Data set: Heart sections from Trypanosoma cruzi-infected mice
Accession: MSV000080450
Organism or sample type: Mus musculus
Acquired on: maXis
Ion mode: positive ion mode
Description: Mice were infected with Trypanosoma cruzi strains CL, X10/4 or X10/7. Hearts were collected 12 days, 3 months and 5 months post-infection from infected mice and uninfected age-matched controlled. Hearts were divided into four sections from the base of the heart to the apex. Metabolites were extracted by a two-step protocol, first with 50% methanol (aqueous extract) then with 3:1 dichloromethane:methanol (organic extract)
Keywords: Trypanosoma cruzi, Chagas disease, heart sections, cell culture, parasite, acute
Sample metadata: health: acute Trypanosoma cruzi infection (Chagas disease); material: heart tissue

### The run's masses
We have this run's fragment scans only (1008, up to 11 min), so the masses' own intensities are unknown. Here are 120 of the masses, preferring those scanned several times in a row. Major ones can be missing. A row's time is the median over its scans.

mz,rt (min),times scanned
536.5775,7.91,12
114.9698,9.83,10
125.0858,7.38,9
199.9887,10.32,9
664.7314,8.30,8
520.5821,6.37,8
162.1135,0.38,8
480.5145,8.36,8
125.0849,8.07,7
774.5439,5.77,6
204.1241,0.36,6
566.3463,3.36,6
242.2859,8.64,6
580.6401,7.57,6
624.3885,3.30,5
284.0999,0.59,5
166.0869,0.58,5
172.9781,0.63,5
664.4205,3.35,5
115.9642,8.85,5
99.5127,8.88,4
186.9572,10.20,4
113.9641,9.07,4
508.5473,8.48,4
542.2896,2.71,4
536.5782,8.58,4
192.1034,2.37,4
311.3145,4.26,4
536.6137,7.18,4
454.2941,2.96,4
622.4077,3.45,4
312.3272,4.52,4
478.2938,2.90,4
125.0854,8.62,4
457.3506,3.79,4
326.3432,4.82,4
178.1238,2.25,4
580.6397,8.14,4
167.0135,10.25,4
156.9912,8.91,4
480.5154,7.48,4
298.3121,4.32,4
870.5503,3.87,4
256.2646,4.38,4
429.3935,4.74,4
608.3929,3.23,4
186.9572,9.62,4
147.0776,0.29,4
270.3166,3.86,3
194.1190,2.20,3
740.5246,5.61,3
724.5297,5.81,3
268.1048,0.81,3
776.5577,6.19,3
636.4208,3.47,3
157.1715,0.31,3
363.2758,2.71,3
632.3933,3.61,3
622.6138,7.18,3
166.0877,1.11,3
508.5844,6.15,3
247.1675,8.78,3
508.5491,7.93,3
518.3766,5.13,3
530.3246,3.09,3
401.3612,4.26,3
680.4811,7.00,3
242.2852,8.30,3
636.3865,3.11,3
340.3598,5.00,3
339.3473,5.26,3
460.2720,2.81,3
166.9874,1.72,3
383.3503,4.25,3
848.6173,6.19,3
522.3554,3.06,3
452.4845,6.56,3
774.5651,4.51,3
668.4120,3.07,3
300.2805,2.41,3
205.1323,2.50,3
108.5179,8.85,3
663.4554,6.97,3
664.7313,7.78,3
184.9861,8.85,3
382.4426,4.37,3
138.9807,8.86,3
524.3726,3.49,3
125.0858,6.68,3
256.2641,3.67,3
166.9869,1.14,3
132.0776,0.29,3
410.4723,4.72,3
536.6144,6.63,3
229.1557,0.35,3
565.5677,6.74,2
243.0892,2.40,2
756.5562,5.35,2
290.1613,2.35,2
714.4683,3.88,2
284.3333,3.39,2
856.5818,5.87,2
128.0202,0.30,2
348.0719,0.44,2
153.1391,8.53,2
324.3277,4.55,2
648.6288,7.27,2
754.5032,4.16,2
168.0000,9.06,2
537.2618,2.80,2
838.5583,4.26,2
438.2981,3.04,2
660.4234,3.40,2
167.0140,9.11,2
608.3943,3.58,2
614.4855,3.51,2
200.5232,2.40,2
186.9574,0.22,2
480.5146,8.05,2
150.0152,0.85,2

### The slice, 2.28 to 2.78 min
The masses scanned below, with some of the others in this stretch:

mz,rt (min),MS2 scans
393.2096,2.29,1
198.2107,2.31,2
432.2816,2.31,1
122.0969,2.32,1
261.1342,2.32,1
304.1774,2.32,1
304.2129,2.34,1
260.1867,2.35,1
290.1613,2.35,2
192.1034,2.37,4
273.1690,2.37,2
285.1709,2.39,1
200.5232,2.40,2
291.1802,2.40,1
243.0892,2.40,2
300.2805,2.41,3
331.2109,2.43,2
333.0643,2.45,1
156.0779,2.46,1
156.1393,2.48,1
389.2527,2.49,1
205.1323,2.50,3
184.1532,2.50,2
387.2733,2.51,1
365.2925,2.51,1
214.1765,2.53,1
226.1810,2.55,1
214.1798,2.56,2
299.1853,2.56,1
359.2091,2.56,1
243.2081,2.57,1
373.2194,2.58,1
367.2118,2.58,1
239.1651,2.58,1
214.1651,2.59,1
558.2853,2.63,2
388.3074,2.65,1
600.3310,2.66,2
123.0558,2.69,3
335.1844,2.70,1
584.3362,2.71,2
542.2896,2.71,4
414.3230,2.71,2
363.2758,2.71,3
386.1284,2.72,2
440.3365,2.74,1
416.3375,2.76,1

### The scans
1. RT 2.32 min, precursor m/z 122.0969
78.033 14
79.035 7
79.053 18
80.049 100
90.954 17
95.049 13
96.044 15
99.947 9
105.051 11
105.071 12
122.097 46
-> Composition C8H12N+; not identified further.
Annotated peaks: 78.033: C5H4N+ loss of C3H8 | 79.053: C6H7+ loss of C2H5N | 80.049: C5H6N+ loss of C3H6 | 105.071: C8H9+ loss of NH3 | 122.097: C8H12N+ precursor

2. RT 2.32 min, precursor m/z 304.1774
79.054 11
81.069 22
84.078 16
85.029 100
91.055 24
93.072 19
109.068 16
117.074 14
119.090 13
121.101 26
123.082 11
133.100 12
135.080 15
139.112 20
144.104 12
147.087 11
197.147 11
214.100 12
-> Level 3: CAR 7:1;O2 | C14H25NO6 | [M+H]+.
Annotated peaks: 79.054: C6H7+ | 81.069: C6H9+ | 85.029: C4H5O2+ | 91.055: C7H7+ | 121.101: C9H13+ loss of C5H13NO6 | 123.082: C8H11O+ loss of C6H15NO5 | 133.100: C10H13+ | 135.080: C9H11O+ | 139.112: C9H15O+ loss of C5H11NO5 | 144.104: C7H14NO2+ loss of C7H12O4

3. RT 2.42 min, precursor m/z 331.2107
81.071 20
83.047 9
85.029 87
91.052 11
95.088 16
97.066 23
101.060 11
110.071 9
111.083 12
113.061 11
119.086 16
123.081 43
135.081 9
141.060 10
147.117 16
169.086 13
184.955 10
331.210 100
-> Tentative composition C17H31O6+. This spectrum alone may not be enough to confirm it.
Annotated peaks: 81.071: C6H9+ | 85.029: C4H5O2+ | 97.066: C6H9O+ | 101.060: C5H9O2+ | 113.061: C6H9O2+ | 119.086: C9H11+ | 123.081: C8H11O+ | 135.081: C9H11O+ | 147.117: C11H15+ | 169.086: C9H13O3+ loss of C8H18O3 | 331.210: C17H31O6+ precursor

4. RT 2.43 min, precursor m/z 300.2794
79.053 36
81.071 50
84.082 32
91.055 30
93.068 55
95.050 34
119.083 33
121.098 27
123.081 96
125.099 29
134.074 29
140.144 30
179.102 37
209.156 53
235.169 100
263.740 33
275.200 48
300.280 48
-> Low-mass fragments fit 84.082 C5H10N+, 81.071 C6H9+. Commonly read as 84.082 (lysine or pipecolate immonium), though other structures fit. Formula: undetermined. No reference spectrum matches.

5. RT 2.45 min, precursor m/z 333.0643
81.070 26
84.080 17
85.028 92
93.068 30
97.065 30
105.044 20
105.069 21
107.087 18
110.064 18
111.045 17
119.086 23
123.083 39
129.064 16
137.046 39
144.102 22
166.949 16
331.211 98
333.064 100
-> Tentative composition C12H14N4NaO4S+. This ion alone may not settle the call.
Annotated peaks: 81.070: C6H9+ | 84.080: C5H10N+ | 97.065: C6H9O+ | 107.087: C8H11+ | 111.045: C6H7O2+ | 119.086: C9H11+ | 137.046: C5H5N4O+ loss of C7H9NaO3S | 333.064: C12H14N4NaO4S+ precursor

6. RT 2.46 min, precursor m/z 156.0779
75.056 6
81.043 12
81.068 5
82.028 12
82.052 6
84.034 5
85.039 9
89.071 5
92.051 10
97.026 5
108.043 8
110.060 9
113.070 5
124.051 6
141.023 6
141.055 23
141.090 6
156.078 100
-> C6H10N3O2+; most likely C6H9N3O2 as [M+H]+. No structure assigned. A better scan would help confirm this.
Possible structures for C6H9N3O2 [M+H]+ (probability): 0.36 4-Amino-2,6-dimethoxypyrimidine, COc1cc(N)nc(OC)n1 | 0.06 4-amino-6-methoxy-1-methylpyrimidin-2-one, COc1cc(N)nc(=O)n1C | 0.58 not listed
Annotated peaks: 75.056: C2H7N2O+ loss of C4H3NO | 81.043: C4H5N2+ loss of C2H5NO2 | 82.028: C4H4NO+ loss of C2H6N2O | 85.039: C3H5N2O+ loss of C3H5NO | 89.071: C3H9N2O+ loss of C3HNO | 113.070: C5H9N2O+ loss of HNCO | 124.051: C5H6N3O+ loss of CH4O | 156.078: C6H10N3O2+ precursor

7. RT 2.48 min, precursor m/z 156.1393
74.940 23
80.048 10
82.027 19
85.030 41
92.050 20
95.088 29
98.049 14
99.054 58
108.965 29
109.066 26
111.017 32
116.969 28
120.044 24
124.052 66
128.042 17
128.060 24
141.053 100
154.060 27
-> Tentative composition C9H18NO+. A better scan would help confirm this. Much of the strong signal is not assigned to this ion.

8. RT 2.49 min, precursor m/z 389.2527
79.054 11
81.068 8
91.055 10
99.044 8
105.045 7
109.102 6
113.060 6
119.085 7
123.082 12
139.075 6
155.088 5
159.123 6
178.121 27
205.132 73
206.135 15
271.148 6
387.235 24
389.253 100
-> Low-mass fragments fit 109.102 C8H13+. Formula: undetermined. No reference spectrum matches.

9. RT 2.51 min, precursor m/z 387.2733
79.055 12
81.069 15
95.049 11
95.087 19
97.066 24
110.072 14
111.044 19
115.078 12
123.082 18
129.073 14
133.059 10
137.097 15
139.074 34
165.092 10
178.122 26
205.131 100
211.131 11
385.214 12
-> Composition C20H36N4NaO2+; not identified further. A better scan would help confirm this.
Annotated peaks: 79.055: C6H7+ | 95.087: C7H11+ | 97.066: C6H9O+ | 110.072: C5H8N3+ | 111.044: C6H7O2+ | 123.082: C8H11O+ | 137.097: C9H13O+ | 165.092: C10H13O2+ | 205.131: C10H18N2NaO+ loss of C10H18N2O

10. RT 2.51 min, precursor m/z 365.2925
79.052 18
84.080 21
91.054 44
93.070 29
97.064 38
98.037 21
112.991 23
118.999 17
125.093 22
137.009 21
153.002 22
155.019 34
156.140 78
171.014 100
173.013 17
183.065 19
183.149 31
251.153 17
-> Tentative composition C20H37N4O2+. A better scan would help confirm this.

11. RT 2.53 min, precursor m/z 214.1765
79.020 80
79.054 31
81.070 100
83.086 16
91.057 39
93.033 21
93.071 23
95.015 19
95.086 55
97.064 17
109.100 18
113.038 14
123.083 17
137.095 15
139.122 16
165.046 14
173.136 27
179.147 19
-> Formula: undetermined. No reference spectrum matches.

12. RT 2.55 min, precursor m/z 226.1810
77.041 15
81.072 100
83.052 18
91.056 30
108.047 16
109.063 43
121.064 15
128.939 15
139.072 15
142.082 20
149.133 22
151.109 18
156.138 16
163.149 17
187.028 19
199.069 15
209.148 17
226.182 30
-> Composition C13H24NO2+; not identified further. A better scan would help confirm this. Much of the strong signal is not assigned to this ion.

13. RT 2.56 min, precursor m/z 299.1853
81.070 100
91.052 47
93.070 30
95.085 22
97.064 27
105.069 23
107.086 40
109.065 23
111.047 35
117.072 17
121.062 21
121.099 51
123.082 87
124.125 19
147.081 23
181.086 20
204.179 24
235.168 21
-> [M+H]+ of C16H26O5; best candidate, uncertain: Artemether, COC1OC2OC3(C)CCC4C(C)CCC(C1C)C24OO3.
Possible structures for C16H26O5 [M+H]+ (probability): 0.58 Artemether, COC1OC2OC3(C)CCC4C(C)CCC(C1C)C24OO3 | 0.42 not listed
Annotated peaks: 81.070: C6H9+ | 93.070: C7H9+ | 95.085: C7H11+ | 97.064: C6H9O+ | 105.069: C8H9+ loss of C8H18O5 | 107.086: C8H11+ loss of C8H16O5 | 109.065: C7H9O+ loss of C9H18O4 | 123.082: C8H11O+ loss of C8H16O4 | 147.081: C10H11O+ | 181.086: C10H13O3+ loss of C6H14O2 | 235.168: C15H23O2+ loss of CH2O2 + H2O

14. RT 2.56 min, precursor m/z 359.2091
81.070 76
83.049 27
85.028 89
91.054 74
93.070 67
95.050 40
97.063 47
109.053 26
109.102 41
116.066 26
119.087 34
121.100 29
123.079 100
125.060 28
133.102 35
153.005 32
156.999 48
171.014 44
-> Formula: undetermined. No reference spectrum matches.

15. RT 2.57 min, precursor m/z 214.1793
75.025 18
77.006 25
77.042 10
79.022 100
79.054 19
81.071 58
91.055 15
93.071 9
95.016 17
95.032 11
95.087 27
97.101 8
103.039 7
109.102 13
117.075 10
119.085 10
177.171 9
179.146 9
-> C12H24NO2+; most likely C12H20O2 as [M+NH4]+. No structure assigned. Much of the strong signal is not assigned to this ion.

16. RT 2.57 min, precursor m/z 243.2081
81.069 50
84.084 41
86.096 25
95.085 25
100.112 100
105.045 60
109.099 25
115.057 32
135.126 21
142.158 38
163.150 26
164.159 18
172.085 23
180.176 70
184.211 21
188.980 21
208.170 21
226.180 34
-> Mass differences fit NH3 to 226.180, H2O + NH3 to 208.170. Low-mass fragments fit 142.158 C9H20N+, 100.112 C6H14N+, 86.096 C5H12N+. Commonly read as 86.096 (leucine or isoleucine immonium), though other structures fit. Tentative formulas, best first: C13H27N2O2+ 0.35. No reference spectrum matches.

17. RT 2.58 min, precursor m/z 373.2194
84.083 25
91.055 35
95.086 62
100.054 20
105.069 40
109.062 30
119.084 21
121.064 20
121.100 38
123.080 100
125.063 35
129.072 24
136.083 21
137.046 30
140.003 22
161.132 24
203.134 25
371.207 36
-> Low-mass fragments fit 84.083 C5H10N+. Commonly read as 84.083 (lysine or pipecolate immonium), though other structures fit. Formula: undetermined. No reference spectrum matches.

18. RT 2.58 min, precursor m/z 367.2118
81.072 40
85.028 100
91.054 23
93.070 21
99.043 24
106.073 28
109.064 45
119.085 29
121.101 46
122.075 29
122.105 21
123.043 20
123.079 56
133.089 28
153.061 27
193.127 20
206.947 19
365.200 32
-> Tentative composition C20H31O6+.
Annotated peaks: 81.072: C6H9+ | 85.028: C4H5O2+ | 91.054: C7H7+ | 93.070: C7H9+ | 99.043: C5H7O2+ | 109.064: C7H9O+ | 119.085: C9H11+ | 121.101: C9H13+ | 123.043: C7H7O2+

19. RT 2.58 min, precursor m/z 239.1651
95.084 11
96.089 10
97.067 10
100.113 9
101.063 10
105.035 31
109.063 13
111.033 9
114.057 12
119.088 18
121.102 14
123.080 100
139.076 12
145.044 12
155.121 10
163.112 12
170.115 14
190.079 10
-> Tentative composition C14H23O3+.
Possible structures for C14H22O3 [M+H]+ (probability): 0.15 2-[(3S,4R)-4-methyl-2-oxo-3-(3-oxobutyl)cyclohexyl]propanal, CC(=O)CCC1C(=O)C(C(C)C=O)CCC1C | 0.06 CC1(C)CC2C(=O)CCC3OC3(C)CC(O)C21 | 0.03 methyl 2-(2-methyl-5-oxo-4-pentylcyclopenten-1-yl)acetate, CCCCCC1CC(C)=C(CC(=O)OC)C1=O | 0.76 not listed
Annotated peaks: 95.084: C7H11+ loss of C7H12O3 | 97.067: C6H9O+ loss of C8H14O2 | 105.035: C7H5O+ | 121.102: C9H13+ loss of C5H10O3 | 123.080: C8H11O+ loss of C6H12O2 | 139.076: C8H11O2+ loss of C6H12O | 163.112: C11H15O+ loss of C3H8O2

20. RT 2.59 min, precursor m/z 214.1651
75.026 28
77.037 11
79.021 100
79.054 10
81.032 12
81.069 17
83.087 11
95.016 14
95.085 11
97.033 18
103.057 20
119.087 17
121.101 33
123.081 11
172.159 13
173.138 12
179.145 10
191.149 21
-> Low-mass fragments fit 83.087 C6H11+. Formula: undetermined. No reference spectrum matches.

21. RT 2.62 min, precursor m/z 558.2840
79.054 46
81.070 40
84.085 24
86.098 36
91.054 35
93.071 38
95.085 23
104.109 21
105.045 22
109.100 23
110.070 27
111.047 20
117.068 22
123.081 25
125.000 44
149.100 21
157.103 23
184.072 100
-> Low-mass fragments fit 104.109 C5H14NO+, 93.071 C7H9+, 86.098 C5H12N+. Commonly read as 104.109 (choline), though other structures fit. Formula: undetermined. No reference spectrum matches.

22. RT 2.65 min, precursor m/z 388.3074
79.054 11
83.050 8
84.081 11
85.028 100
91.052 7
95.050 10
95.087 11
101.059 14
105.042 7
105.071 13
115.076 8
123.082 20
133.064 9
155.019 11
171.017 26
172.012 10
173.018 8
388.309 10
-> C21H42NO5+; most likely C21H41NO5 as [M+H]+. No structure assigned. A better scan would help confirm this.
Annotated peaks: 79.054: C6H7+ | 83.050: C5H7O+ | 84.081: C5H10N+ | 85.028: C4H5O2+ | 95.050: C6H7O+ | 95.087: C7H11+ | 101.059: C5H9O2+ | 105.071: C8H9+ | 115.076: C6H11O2+ | 123.082: C8H11O+ | 133.064: C9H9O+ | 388.309: C21H42NO5+ precursor

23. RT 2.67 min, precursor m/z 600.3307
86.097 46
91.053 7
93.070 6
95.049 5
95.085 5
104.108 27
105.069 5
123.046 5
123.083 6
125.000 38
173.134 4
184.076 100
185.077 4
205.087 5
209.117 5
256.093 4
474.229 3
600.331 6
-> Composition C30H51NO9P+; not identified further. Likely class: Glycerophospholipids.
Annotated peaks: 86.097: C5H12N+ | 91.053: C7H7+ | 93.070: C7H9+ | 95.049: C6H7O+ | 95.085: C7H11+ | 104.108: C5H14NO+ | 105.069: C8H9+ | 123.046: C7H7O2+ | 173.134: C13H17+ | 205.087: C12H13O3+ | 209.117: C12H17O3+ | 600.331: C30H51NO9P+ precursor

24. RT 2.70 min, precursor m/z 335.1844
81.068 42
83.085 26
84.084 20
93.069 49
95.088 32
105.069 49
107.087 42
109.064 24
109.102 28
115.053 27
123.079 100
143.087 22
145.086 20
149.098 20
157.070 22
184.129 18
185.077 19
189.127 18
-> Tentative composition C19H27O5+. Much of the strong signal is not assigned to this ion.

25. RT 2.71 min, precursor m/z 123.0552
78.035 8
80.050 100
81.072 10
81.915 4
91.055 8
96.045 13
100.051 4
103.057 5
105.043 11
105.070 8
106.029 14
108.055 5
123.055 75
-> [M+H]+ of C6H6N2O, probably Nicotinamide, NC(=O)c1cccnc1.
Possible structures for C6H6N2O [M+H]+ (probability): 0.86 Nicotinamide, NC(=O)c1cccnc1 | 0.14 not listed
Annotated peaks: 78.035: C5H4N+ loss of CH3NO | 80.050: C5H6N+ loss of HNCO | 96.045: C5H6NO+ loss of HCN | 105.043: C6H5N2+ loss of H2O | 106.029: C6H4NO+ loss of NH3 | 123.055: C6H7N2O+ precursor

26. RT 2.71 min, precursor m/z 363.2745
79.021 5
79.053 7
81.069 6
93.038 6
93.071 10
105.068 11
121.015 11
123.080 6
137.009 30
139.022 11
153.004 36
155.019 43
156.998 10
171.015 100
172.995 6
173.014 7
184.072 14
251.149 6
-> Low-mass fragments fit 93.071 C7H9+. Formula: undetermined. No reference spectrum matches.

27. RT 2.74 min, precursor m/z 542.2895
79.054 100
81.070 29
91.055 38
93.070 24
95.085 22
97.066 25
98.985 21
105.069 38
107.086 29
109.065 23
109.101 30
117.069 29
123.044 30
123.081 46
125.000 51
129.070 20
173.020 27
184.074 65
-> Low-mass fragments fit 107.086 C8H11+. Formula: undetermined. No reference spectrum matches.

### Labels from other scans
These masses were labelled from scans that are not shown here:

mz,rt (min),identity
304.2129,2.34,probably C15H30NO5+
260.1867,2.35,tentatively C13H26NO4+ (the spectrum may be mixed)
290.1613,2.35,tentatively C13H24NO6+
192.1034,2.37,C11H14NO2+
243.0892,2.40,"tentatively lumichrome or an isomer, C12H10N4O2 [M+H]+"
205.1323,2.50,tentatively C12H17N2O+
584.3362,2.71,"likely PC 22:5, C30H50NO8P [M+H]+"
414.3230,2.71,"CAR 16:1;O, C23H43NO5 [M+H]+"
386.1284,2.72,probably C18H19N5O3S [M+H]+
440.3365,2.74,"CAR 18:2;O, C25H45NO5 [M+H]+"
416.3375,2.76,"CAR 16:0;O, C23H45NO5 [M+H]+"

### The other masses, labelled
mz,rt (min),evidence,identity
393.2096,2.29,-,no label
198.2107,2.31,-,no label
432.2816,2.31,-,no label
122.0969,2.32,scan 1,C8H12N+
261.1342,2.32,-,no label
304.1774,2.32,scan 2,"CAR 7:1;O2, C14H25NO6 [M+H]+"
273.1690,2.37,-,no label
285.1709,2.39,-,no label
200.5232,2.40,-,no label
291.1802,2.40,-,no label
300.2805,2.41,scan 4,no label
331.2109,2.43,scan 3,tentatively C17H31O6+
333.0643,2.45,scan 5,tentatively C12H14N4NaO4S+
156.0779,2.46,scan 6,probably C6H9N3O2 [M+H]+
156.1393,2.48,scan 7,tentatively C9H18NO+ (the spectrum may be mixed)
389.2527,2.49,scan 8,no label
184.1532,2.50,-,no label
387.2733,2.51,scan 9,probably C20H36N4NaO2+
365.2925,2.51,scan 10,tentatively C20H37N4O2+
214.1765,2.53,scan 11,no label
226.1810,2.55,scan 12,probably C13H24NO2+ (the spectrum may be mixed)
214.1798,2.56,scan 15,probably C12H20O2 [M+NH4]+ (the spectrum may be mixed)
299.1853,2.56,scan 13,"tentatively Artemether, C16H26O5 [M+H]+"
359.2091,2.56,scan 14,no label
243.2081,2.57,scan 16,no label
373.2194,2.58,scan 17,no label
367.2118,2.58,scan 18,tentatively C20H31O6+
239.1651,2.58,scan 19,tentatively C14H23O3+
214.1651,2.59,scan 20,no label
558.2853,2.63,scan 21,no label
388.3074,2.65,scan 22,probably C21H41NO5 [M+H]+
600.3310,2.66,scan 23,C30H51NO9P+
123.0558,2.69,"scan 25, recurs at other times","likely Nicotinamide, C6H6N2O [M+H]+ (perhaps background, or a peak's tail)"
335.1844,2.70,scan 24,tentatively C19H27O5+ (the spectrum may be mixed)
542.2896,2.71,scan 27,no label
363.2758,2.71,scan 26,no label